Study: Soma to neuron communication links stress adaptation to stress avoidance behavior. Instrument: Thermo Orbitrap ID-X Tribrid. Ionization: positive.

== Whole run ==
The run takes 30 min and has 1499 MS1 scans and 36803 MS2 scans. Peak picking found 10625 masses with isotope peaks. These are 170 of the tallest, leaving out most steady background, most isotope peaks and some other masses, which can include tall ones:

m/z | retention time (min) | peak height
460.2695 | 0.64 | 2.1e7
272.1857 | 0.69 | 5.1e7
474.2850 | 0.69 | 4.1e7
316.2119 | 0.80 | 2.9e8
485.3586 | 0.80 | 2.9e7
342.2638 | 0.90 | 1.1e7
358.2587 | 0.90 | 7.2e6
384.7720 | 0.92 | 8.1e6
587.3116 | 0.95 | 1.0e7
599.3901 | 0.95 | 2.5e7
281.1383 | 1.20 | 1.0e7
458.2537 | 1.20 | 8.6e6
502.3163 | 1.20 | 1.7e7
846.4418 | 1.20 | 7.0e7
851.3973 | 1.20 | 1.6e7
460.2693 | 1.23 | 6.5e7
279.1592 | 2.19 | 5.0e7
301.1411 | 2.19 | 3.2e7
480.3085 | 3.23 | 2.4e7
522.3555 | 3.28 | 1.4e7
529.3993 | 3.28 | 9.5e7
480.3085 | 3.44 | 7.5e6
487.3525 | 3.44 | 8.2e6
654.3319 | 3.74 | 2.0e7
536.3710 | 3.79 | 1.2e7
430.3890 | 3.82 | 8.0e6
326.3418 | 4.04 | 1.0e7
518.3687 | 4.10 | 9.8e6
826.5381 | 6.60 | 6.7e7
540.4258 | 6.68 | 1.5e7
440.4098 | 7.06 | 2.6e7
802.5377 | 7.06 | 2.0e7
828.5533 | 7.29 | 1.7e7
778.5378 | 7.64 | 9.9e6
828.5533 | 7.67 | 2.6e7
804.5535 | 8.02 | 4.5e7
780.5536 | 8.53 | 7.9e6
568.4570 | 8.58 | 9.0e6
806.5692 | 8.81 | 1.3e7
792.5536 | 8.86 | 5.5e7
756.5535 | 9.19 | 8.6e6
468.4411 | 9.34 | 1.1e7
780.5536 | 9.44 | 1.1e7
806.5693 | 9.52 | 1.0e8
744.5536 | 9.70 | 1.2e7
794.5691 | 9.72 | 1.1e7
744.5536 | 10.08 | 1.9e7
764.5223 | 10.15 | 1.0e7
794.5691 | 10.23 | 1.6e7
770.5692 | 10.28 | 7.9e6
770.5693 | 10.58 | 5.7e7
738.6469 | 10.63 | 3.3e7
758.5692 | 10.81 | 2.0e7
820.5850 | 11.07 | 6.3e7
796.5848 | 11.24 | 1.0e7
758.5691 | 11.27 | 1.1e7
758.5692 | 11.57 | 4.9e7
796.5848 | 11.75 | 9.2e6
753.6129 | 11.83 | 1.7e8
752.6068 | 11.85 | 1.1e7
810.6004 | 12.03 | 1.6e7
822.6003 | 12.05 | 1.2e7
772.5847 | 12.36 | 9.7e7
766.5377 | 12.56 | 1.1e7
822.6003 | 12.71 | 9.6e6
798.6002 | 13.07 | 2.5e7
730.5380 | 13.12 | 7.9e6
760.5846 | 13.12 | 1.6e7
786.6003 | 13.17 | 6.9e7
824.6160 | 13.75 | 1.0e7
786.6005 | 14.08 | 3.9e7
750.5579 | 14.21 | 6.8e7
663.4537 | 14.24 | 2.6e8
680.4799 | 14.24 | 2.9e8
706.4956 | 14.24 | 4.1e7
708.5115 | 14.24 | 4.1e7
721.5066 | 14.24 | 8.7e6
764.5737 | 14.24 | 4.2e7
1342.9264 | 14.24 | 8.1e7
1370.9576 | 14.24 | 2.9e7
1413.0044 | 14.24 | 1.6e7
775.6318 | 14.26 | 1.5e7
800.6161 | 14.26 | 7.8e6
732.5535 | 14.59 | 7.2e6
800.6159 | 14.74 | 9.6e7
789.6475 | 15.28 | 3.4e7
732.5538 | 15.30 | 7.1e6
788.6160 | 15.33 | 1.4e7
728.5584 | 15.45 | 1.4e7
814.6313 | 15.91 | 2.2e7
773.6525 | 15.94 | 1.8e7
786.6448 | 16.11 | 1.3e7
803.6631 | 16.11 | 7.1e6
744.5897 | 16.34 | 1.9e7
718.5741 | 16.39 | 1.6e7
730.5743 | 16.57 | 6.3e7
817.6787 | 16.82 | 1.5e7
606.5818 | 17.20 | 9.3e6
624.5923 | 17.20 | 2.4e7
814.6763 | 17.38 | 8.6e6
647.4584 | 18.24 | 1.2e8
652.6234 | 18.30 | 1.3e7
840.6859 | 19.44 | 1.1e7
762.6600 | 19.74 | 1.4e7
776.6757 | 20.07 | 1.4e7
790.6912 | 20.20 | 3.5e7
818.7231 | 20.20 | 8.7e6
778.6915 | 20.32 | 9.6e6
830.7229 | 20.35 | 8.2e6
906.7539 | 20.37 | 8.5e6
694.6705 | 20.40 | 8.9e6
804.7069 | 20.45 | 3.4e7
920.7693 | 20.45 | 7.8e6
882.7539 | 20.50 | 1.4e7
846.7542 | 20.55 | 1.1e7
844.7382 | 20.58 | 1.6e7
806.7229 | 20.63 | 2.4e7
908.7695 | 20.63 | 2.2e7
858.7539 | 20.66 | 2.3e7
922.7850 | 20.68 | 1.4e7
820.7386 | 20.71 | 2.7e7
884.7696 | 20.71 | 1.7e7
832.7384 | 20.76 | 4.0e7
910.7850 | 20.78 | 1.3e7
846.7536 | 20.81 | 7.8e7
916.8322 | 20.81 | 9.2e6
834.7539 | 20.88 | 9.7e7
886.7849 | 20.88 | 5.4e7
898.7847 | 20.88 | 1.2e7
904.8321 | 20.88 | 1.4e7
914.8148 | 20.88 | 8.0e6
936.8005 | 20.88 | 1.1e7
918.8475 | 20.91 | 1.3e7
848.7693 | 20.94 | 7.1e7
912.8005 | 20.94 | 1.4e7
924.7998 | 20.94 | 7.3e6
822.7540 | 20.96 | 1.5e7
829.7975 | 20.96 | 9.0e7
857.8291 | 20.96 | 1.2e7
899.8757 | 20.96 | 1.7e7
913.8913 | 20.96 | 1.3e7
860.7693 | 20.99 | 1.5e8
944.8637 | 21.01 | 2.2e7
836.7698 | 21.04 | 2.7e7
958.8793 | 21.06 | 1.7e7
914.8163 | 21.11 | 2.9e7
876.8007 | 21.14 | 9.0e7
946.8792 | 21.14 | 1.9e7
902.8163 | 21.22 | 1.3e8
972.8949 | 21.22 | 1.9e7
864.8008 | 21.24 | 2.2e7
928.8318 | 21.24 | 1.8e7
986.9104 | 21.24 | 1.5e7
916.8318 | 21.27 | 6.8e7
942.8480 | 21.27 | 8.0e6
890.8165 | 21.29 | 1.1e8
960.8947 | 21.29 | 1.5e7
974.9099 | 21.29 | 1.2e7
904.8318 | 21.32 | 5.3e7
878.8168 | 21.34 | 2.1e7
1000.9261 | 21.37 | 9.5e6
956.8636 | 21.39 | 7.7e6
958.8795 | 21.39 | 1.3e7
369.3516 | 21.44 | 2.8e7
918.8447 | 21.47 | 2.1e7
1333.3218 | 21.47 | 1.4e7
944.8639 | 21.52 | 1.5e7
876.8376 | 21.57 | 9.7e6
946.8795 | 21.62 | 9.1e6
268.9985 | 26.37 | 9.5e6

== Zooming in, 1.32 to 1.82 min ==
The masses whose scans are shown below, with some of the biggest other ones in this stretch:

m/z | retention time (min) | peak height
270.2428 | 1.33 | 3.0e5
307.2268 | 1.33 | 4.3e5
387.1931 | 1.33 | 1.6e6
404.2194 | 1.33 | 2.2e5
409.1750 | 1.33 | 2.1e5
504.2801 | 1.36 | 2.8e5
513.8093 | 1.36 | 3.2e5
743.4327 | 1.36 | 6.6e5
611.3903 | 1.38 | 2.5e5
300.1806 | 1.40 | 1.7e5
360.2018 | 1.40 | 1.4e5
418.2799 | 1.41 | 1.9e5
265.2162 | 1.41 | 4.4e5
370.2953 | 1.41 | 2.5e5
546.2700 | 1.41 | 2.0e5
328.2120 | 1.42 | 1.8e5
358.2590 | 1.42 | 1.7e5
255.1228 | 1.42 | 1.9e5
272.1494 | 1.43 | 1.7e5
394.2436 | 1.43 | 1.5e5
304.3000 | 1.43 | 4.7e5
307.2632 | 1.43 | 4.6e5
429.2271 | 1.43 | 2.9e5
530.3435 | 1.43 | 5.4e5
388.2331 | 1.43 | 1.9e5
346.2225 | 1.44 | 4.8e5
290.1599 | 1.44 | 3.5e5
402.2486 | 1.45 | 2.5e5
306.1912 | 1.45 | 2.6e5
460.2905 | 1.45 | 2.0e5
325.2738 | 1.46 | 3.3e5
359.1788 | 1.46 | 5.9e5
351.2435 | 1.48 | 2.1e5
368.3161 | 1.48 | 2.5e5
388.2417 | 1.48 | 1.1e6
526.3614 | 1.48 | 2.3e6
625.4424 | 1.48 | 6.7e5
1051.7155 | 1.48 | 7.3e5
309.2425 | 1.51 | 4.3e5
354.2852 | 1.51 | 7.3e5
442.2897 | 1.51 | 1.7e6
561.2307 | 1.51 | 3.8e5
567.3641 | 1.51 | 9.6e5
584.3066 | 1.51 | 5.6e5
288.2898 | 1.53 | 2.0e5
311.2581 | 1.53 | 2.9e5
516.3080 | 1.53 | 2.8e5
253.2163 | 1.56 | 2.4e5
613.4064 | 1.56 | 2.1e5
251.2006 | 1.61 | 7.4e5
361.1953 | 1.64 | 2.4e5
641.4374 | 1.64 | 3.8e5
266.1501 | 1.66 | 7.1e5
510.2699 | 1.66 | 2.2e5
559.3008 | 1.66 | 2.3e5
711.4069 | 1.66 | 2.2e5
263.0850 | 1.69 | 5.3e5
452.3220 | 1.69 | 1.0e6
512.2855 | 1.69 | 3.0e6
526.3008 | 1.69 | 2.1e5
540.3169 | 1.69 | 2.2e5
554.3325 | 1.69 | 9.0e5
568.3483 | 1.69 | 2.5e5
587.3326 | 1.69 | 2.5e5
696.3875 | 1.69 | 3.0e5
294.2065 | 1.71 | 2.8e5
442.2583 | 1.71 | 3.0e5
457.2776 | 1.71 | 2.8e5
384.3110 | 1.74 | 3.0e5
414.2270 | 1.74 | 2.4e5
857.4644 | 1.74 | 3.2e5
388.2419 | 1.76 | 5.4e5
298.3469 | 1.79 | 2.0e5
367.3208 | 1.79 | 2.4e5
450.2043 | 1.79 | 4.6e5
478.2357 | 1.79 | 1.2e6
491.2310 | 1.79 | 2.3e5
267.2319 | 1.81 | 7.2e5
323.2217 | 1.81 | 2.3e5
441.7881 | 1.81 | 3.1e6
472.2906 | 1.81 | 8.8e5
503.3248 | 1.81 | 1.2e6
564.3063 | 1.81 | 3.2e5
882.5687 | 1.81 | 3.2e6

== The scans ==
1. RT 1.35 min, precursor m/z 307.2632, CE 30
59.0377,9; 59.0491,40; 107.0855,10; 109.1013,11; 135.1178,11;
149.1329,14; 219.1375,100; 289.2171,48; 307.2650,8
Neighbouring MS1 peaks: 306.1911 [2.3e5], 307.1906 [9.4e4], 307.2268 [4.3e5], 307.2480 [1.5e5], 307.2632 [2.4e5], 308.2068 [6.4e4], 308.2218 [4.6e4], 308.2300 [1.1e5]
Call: Ion formula C20H35O2+; adduct and structure open. This scan alone may not settle the call. Much of the strong signal is not assigned to this ion. The spectrum may be mixed.

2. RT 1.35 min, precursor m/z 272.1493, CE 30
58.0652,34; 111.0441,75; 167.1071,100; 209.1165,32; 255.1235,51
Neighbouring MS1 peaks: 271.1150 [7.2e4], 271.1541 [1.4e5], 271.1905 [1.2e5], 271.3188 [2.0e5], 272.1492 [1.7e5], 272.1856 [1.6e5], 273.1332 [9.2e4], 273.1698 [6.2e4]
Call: Tentative composition C13H22NO5+. The spectrum may be mixed.
Annotated peaks: 111.0441 = C6H7O2+; 167.1071 = C10H15O2+; 209.1165 = C12H17O3+ loss of CH5NO2

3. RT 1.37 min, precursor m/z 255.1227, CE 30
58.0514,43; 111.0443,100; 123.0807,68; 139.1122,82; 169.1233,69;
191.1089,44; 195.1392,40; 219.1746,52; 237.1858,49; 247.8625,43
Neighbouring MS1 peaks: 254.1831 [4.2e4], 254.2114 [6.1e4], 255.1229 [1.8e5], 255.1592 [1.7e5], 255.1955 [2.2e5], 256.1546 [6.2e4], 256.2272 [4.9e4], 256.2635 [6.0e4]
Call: Tentative composition C13H19O5+. This scan alone may not settle the call. The spectrum may be mixed.

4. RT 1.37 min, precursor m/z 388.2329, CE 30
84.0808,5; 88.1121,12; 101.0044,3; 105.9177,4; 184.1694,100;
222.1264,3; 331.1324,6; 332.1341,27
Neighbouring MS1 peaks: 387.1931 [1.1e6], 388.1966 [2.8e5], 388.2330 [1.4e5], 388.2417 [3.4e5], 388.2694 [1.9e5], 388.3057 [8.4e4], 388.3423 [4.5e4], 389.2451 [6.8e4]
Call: Tentative composition C19H34NO7+. This ion alone may not settle the call. The spectrum may be mixed.
Annotated peaks: 84.0808 = C5H10N+; 88.1121 = C5H14N+; 184.1694 = C11H22NO+

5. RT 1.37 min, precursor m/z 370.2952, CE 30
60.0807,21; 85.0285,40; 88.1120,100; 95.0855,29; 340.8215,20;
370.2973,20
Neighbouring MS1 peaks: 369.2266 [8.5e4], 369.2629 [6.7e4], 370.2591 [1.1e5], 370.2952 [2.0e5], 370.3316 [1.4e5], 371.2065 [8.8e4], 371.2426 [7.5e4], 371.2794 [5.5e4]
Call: Ion formula C21H40NO4+; adduct and structure open.
Annotated peaks: 60.0807 = C3H10N+; 85.0285 = C4H5O2+; 88.1120 = C5H14N+; 95.0855 = C7H11+; 370.2973 = C21H40NO4+ precursor

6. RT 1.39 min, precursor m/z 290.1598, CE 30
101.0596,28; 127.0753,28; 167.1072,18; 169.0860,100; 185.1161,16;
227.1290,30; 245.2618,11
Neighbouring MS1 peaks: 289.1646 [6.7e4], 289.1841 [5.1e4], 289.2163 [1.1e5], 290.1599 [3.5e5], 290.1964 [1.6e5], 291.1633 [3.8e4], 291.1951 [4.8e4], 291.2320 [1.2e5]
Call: Ion C13H24NO6+, likely [M+NH4]+ of C13H20O6; structure open.
Annotated peaks: 101.0596 = C5H9O2+; 127.0753 = C7H11O2+; 167.1072 = C10H15O2+; 169.0860 = C9H13O3+; 185.1161 = C10H17O3+

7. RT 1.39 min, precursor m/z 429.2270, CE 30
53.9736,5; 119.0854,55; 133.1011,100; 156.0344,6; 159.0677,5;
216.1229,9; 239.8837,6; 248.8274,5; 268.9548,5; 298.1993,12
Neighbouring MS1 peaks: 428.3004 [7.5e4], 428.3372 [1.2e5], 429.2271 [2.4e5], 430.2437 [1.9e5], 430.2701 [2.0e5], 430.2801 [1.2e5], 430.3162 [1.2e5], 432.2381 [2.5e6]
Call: Tentative composition C25H33O6+.
Annotated peaks: 119.0854 = C9H11+; 133.1011 = C10H13+

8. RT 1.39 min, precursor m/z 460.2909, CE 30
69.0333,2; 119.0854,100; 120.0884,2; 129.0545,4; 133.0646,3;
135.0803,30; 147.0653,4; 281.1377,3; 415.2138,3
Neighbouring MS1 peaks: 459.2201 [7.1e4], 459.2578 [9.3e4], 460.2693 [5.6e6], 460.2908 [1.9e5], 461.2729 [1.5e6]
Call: Ranked ion formulas (unconfirmed): C23H42NO8+ 0.85. The first would be C23H38O8 as [M+NH4]+. Assuming C23H42NO8+: assigned ions: 135.0803 C9H11O+, 129.0545 C6H9O3+, 119.0854 C9H11+. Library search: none. The spectrum may be mixed.

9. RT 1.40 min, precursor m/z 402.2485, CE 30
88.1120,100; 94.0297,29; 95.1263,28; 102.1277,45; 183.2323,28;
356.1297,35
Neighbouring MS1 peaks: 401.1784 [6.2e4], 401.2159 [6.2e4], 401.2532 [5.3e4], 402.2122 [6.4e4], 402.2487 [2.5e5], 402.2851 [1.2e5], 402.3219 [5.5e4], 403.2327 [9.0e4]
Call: Tentative composition C20H36NO7+. This ion alone may not settle the call. The spectrum may be mixed.
Annotated peaks: 88.1120 = C5H14N+; 102.1277 = C6H16N+

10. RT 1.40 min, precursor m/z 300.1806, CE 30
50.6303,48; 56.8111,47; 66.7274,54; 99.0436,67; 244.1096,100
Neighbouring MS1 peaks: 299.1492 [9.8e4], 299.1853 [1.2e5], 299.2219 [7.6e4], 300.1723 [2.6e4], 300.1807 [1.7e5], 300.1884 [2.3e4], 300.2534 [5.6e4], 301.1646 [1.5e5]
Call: Tentative composition C15H26NO5+. This ion alone may not settle the call. Much of the strong signal is not assigned to this ion. The spectrum may be mixed.

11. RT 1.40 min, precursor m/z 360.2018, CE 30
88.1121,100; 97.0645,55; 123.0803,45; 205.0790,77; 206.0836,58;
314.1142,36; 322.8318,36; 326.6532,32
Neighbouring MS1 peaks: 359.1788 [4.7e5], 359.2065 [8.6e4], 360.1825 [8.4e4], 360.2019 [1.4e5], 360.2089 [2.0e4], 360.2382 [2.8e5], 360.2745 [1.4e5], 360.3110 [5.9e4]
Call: Tentative composition C17H30NO7+. This scan alone may not settle the call. The spectrum may be mixed.

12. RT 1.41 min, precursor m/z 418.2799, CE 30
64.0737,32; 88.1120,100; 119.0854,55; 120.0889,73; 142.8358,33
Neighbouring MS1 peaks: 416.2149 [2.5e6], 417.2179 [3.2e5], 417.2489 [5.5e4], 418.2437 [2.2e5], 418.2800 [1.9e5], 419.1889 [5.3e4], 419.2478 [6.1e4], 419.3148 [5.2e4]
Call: Tentative composition C21H40NO7+. This scan alone may not settle the call. The spectrum may be mixed.
Annotated peaks: 88.1120 = C5H14N+; 119.0854 = C9H11+

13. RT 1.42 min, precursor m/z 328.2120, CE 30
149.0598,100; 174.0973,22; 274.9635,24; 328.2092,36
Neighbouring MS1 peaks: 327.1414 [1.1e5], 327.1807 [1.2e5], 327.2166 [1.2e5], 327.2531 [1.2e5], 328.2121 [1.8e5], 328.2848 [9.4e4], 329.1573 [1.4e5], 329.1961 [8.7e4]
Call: Tentative composition C17H30NO5+. This scan alone may not settle the call. The spectrum may be mixed.
Annotated peaks: 149.0598 = C9H9O2+; 328.2092 = C17H30NO5+ precursor

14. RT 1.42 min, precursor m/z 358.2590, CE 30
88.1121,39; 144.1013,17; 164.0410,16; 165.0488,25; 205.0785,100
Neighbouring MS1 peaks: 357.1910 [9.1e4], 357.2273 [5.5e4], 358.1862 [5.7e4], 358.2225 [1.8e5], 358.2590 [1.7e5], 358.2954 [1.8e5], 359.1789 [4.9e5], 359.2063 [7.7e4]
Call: Ion formula C19H36NO5+; adduct and structure open. This scan alone may not settle the call. Much of the strong signal is not assigned to this ion. The spectrum may be mixed.

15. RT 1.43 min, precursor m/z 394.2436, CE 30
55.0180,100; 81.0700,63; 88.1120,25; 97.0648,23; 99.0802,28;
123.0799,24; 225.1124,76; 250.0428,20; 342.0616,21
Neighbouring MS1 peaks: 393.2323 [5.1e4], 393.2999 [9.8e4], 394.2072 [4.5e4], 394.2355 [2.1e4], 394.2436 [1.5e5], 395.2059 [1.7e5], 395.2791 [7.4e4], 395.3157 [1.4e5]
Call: Tentative composition C18H36NO8+. This ion alone may not settle the call. The spectrum may be mixed.
Annotated peaks: 55.0180 = C3H3O+; 81.0700 = C6H9+; 88.1120 = C5H14N+; 97.0648 = C6H9O+; 99.0802 = C6H11O+; 123.0799 = C8H11O+

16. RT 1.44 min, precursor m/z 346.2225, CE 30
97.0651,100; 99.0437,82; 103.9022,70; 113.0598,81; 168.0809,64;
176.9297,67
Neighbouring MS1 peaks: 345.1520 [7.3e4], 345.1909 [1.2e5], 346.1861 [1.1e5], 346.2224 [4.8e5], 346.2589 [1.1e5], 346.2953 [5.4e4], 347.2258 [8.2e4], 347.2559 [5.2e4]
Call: Tentative composition C17H32NO6+.
Annotated peaks: 97.0651 = C6H9O+; 99.0437 = C5H7O2+; 113.0598 = C6H9O2+; 168.0809 = C12H10N+

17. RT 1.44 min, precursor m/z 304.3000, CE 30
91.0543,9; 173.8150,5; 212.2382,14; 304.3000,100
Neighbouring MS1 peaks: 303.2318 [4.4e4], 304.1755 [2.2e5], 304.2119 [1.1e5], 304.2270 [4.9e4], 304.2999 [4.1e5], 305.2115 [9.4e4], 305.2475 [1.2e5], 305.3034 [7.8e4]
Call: Tentative composition C21H38N+.

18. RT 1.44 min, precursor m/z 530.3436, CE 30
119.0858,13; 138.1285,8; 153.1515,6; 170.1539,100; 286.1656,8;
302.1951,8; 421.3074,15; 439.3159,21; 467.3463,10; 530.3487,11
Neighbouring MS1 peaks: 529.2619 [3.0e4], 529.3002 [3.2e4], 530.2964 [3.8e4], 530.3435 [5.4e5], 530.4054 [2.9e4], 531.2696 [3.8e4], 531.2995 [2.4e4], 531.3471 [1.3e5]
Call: Low-mass fragments fit 170.1539 C10H20NO+, 119.0858 C9H11+. Ranked ion formulas (unconfirmed): C26H48N3O8+ 0.10. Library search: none.

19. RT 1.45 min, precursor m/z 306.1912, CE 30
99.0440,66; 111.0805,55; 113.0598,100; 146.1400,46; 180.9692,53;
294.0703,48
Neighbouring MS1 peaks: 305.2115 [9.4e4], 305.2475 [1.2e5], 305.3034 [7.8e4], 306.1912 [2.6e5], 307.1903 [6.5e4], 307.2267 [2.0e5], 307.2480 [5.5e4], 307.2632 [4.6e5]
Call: Tentative composition C14H28NO6+. This scan alone may not settle the call.
Annotated peaks: 99.0440 = C5H7O2+; 111.0805 = C7H11O+; 113.0598 = C6H9O2+

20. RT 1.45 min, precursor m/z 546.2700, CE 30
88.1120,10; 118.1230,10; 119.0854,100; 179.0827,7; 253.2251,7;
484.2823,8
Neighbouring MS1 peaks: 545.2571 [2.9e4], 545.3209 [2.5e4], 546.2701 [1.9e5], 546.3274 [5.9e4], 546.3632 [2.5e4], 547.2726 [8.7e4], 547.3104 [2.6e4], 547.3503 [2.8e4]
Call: Low-mass fragments fit 119.0854 C9H11+, 88.1120 C5H14N+. No formula scored well. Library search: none.

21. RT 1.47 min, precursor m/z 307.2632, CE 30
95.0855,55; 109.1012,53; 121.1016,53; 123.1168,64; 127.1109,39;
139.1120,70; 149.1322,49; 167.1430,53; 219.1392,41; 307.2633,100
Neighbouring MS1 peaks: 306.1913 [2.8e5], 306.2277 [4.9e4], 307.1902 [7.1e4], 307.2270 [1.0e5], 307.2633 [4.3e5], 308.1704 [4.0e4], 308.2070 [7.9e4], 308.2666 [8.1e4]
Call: Ion C20H35O2+, likely [M+H]+ of C20H34O2; structure open.
Candidates for C20H34O2 [M+H]+, with the chance of each: Incensole, CC1=CCC2(C(C)C)CCC(C)(O2)C(O)CCC(C)=CCC1: 0.23; CC(C)C1CCC2C(CCC3C(C)(C(=O)O)CCCC23C)C1: 0.04; Kauran-16,17-diol, CC1(C)CCCC2(C)C1CCC13CC(CCC12)C(O)(CO)C3: 0.03; not listed: 0.70
Annotated peaks: 95.0855 = C7H11+; 109.1012 = C8H13+; 121.1016 = C9H13+; 123.1168 = C9H15+; 127.1109 = C8H15O+; 139.1120 = C9H15O+; 149.1322 = C11H17+; 167.1430 = C11H19O+; 307.2633 = C20H35O2+ precursor

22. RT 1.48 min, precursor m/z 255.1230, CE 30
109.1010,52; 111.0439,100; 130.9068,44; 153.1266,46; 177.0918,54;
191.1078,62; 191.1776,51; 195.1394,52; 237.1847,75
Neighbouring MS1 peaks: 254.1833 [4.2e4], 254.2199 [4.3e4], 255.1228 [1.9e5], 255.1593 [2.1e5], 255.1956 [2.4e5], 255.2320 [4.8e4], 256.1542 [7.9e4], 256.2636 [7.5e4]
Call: Tentative composition C13H19O5+. This scan alone may not settle the call. The spectrum may be mixed.

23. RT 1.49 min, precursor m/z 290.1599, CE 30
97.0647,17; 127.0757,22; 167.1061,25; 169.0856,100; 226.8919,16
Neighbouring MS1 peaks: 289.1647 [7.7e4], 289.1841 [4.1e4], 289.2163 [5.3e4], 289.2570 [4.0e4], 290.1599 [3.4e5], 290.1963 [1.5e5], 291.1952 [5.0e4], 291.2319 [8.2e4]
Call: Tentative composition C13H24NO6+.
Candidates for C13H23NO6 [M+H]+, with the chance of each: diethyl 2-[(2S)-4-methyl-1-nitropentan-2-yl]propanedioate, CCOC(=O)C(C(=O)OCC)C(CC(C)C)C[N+](=O)[O-]: 0.18; not listed: 0.82
Annotated peaks: 97.0647 = C6H9O+; 127.0757 = C7H11O2+; 167.1061 = C10H15O2+; 169.0856 = C9H13O3+

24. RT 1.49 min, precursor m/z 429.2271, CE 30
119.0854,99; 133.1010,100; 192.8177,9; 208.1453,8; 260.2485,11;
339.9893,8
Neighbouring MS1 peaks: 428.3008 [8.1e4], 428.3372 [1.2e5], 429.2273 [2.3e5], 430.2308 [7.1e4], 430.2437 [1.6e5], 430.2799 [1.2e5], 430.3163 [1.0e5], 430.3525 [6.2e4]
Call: Tentative composition C25H33O6+.
Annotated peaks: 119.0854 = C9H11+; 133.1010 = C10H13+

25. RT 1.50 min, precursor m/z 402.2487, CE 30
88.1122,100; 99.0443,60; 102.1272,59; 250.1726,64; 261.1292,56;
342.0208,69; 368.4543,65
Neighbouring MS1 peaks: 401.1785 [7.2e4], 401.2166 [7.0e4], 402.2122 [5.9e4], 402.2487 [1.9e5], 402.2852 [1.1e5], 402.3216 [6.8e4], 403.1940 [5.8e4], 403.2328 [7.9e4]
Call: Tentative composition C20H36NO7+. This ion alone may not settle the call. The spectrum may be mixed.

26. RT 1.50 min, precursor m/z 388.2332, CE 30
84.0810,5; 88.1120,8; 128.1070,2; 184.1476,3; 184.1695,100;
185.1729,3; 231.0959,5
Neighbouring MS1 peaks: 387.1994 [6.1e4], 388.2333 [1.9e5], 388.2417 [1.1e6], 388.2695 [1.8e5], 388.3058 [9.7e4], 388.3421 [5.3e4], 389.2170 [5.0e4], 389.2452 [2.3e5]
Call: Tentative composition C19H34NO7+. This scan alone may not settle the call. The spectrum may be mixed.
Annotated peaks: 84.0810 = C5H10N+; 88.1120 = C5H14N+; 184.1695 = C11H22NO+

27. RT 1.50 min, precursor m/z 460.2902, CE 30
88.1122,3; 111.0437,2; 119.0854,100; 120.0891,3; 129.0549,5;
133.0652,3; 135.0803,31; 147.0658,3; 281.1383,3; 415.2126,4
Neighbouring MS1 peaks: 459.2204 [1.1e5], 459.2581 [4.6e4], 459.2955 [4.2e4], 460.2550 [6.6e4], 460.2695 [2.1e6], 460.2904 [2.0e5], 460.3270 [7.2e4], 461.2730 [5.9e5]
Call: Tentative composition C23H42NO8+. This spectrum alone may not be enough to confirm it. The spectrum may be mixed.
Annotated peaks: 119.0854 = C9H11+; 129.0549 = C6H9O3+; 135.0803 = C9H11O+

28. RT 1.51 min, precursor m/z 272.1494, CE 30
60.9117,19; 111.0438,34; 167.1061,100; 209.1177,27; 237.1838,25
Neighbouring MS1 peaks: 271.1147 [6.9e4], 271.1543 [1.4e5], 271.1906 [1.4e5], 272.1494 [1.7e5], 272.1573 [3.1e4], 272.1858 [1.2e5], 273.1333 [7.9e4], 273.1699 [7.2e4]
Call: Tentative composition C13H22NO5+. The spectrum may be mixed.
Annotated peaks: 111.0438 = C6H7O2+; 167.1061 = C10H15O2+; 209.1177 = C12H17O3+ loss of CH5NO2

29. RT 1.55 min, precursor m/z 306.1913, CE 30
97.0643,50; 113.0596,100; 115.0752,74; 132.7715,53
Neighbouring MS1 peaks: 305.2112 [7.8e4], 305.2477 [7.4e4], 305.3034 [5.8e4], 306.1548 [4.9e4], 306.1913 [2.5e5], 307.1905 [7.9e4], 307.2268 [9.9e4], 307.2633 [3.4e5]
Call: Ion formula C14H28NO6+; adduct and structure open.
Annotated peaks: 97.0643 = C6H9O+; 113.0596 = C6H9O2+; 115.0752 = C6H11O2+

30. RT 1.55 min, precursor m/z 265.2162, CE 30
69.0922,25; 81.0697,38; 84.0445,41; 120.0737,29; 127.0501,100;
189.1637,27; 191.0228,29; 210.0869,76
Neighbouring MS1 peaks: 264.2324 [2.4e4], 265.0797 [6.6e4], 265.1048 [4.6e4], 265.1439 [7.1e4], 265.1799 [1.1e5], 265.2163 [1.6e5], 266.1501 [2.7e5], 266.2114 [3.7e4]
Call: Tentative composition C17H29O2+. This scan alone may not settle the call. Much of the strong signal is not assigned to this ion. The spectrum may be mixed.

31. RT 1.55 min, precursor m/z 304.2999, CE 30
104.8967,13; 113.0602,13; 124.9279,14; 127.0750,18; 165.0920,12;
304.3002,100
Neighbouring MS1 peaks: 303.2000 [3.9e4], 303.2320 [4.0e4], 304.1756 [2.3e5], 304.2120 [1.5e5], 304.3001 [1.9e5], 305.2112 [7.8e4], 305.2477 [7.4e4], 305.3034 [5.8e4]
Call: Ion formula C21H38N+; adduct and structure open. This scan alone may not settle the call. The spectrum may be mixed.

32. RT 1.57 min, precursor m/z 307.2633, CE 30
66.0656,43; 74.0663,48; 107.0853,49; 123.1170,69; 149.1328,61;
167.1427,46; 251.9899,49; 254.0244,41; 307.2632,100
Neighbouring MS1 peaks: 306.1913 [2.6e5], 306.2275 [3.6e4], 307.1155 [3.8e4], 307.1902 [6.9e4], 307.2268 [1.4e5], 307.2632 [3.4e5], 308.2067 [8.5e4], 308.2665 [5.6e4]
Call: Tentative composition C20H35O2+.
Annotated peaks: 107.0853 = C8H11+; 123.1170 = C9H15+; 149.1328 = C11H17+; 167.1427 = C11H19O+; 307.2632 = C20H35O2+ precursor

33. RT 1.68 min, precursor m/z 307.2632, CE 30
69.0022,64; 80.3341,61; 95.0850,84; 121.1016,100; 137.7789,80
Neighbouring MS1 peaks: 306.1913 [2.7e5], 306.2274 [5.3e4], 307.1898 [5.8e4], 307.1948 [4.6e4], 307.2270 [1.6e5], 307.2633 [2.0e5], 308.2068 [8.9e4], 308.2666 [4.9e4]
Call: Ion formula C20H35O2+; adduct and structure open. Much of the strong signal is not assigned to this ion. The spectrum may be mixed.

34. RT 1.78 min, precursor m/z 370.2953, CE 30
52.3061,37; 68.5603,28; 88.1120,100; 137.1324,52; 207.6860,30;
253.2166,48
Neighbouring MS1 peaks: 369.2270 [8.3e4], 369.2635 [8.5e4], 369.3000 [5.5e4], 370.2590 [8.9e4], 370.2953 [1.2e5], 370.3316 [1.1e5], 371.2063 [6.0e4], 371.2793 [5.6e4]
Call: Ion formula C21H40NO4+; adduct and structure open. The spectrum may be mixed.
Annotated peaks: 88.1120 = C5H14N+; 137.1324 = C10H17+; 253.2166 = C16H29O2+

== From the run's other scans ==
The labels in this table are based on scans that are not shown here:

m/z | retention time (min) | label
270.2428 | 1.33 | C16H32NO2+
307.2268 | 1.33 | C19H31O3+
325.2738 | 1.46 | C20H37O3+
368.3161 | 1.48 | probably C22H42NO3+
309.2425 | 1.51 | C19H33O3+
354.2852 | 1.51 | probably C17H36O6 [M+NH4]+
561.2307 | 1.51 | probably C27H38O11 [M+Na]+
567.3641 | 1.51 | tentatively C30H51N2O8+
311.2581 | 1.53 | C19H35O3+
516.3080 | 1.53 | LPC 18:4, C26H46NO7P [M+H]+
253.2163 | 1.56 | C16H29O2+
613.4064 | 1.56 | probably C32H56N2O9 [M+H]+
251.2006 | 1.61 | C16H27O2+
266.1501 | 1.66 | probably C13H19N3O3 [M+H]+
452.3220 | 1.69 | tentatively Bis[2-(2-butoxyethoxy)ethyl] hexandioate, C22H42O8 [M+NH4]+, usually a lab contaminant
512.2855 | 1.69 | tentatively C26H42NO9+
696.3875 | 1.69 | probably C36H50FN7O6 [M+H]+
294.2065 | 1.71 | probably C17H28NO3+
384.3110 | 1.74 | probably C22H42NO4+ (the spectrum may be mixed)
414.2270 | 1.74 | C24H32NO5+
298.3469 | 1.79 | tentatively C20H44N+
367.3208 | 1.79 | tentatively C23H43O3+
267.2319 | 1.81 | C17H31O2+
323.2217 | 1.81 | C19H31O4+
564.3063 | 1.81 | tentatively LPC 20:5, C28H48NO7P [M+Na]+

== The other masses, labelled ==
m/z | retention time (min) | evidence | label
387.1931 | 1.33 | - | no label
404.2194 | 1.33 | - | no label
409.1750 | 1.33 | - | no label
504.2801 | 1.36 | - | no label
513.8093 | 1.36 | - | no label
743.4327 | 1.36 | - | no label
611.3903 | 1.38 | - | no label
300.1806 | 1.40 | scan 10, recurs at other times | tentatively C15H26NO5+ (the spectrum may be mixed) (perhaps background, or a peak's tail)
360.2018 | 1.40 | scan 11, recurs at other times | tentatively C17H30NO7+ (the spectrum may be mixed) (perhaps background, or a peak's tail)
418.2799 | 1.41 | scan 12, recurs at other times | tentatively C21H40NO7+ (the spectrum may be mixed) (perhaps background, or a peak's tail)
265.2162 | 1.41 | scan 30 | tentatively C17H29O2+ (the spectrum may be mixed)
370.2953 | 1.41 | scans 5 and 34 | C21H40NO4+
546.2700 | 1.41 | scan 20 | no label
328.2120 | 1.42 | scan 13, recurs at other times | tentatively C17H30NO5+ (the spectrum may be mixed) (perhaps background, or a peak's tail)
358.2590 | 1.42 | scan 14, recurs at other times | probably C19H36NO5+ (the spectrum may be mixed) (perhaps background, or a peak's tail)
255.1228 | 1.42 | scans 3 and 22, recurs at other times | tentatively C13H19O5+ (the spectrum may be mixed) (perhaps background, or a peak's tail)
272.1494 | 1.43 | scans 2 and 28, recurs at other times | tentatively C13H22NO5+ (the spectrum may be mixed) (perhaps background, or a peak's tail)
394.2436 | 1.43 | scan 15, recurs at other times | tentatively C18H36NO8+ (the spectrum may be mixed) (perhaps background, or a peak's tail)
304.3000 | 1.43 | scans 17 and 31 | tentatively C21H38N+
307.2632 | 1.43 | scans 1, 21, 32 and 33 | probably C20H34O2 [M+H]+
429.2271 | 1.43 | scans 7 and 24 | tentatively C25H33O6+
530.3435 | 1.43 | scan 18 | no label
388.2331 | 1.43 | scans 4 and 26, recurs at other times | tentatively C19H34NO7+ (the spectrum may be mixed) (perhaps background, or a peak's tail)
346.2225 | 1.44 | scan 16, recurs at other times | tentatively C17H32NO6+ (perhaps background, or a peak's tail)
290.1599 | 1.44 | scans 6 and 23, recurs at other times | probably C13H20O6 [M+NH4]+ (perhaps background, or a peak's tail)
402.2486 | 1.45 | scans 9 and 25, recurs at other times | tentatively C20H36NO7+ (the spectrum may be mixed) (perhaps background, or a peak's tail)
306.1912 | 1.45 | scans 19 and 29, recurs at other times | tentatively C14H28NO6+ (perhaps background, or a peak's tail)
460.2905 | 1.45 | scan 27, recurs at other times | tentatively C23H42NO8+ (the spectrum may be mixed) (perhaps background, or a peak's tail)
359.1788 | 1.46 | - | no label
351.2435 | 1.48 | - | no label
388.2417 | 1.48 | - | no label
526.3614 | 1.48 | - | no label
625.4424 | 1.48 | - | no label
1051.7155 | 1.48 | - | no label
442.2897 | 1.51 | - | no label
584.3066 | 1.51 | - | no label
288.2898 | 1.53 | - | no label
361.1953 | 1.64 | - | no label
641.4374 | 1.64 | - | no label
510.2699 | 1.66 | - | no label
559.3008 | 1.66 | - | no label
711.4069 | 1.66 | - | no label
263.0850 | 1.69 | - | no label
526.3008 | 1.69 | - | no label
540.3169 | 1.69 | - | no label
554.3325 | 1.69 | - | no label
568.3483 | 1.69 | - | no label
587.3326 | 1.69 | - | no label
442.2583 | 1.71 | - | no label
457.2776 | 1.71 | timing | probably [M+Na]+ of the molecule that gives 452.3220 (tentatively Bis[2-(2-butoxyethoxy)ethyl] hexandioate), usually a lab contaminant
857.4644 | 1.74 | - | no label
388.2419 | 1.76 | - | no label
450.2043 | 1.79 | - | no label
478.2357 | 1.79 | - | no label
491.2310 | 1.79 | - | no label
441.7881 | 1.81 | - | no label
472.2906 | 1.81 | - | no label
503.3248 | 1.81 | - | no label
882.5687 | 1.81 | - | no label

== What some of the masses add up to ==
- At 1.69 min, 2 masses probably come from one molecule, tentatively Bis[2-(2-butoxyethoxy)ethyl] hexandioate (C22H42O8), usually a lab contaminant: 452.3220 [M+NH4]+ and 457.2776 [M+Na]+.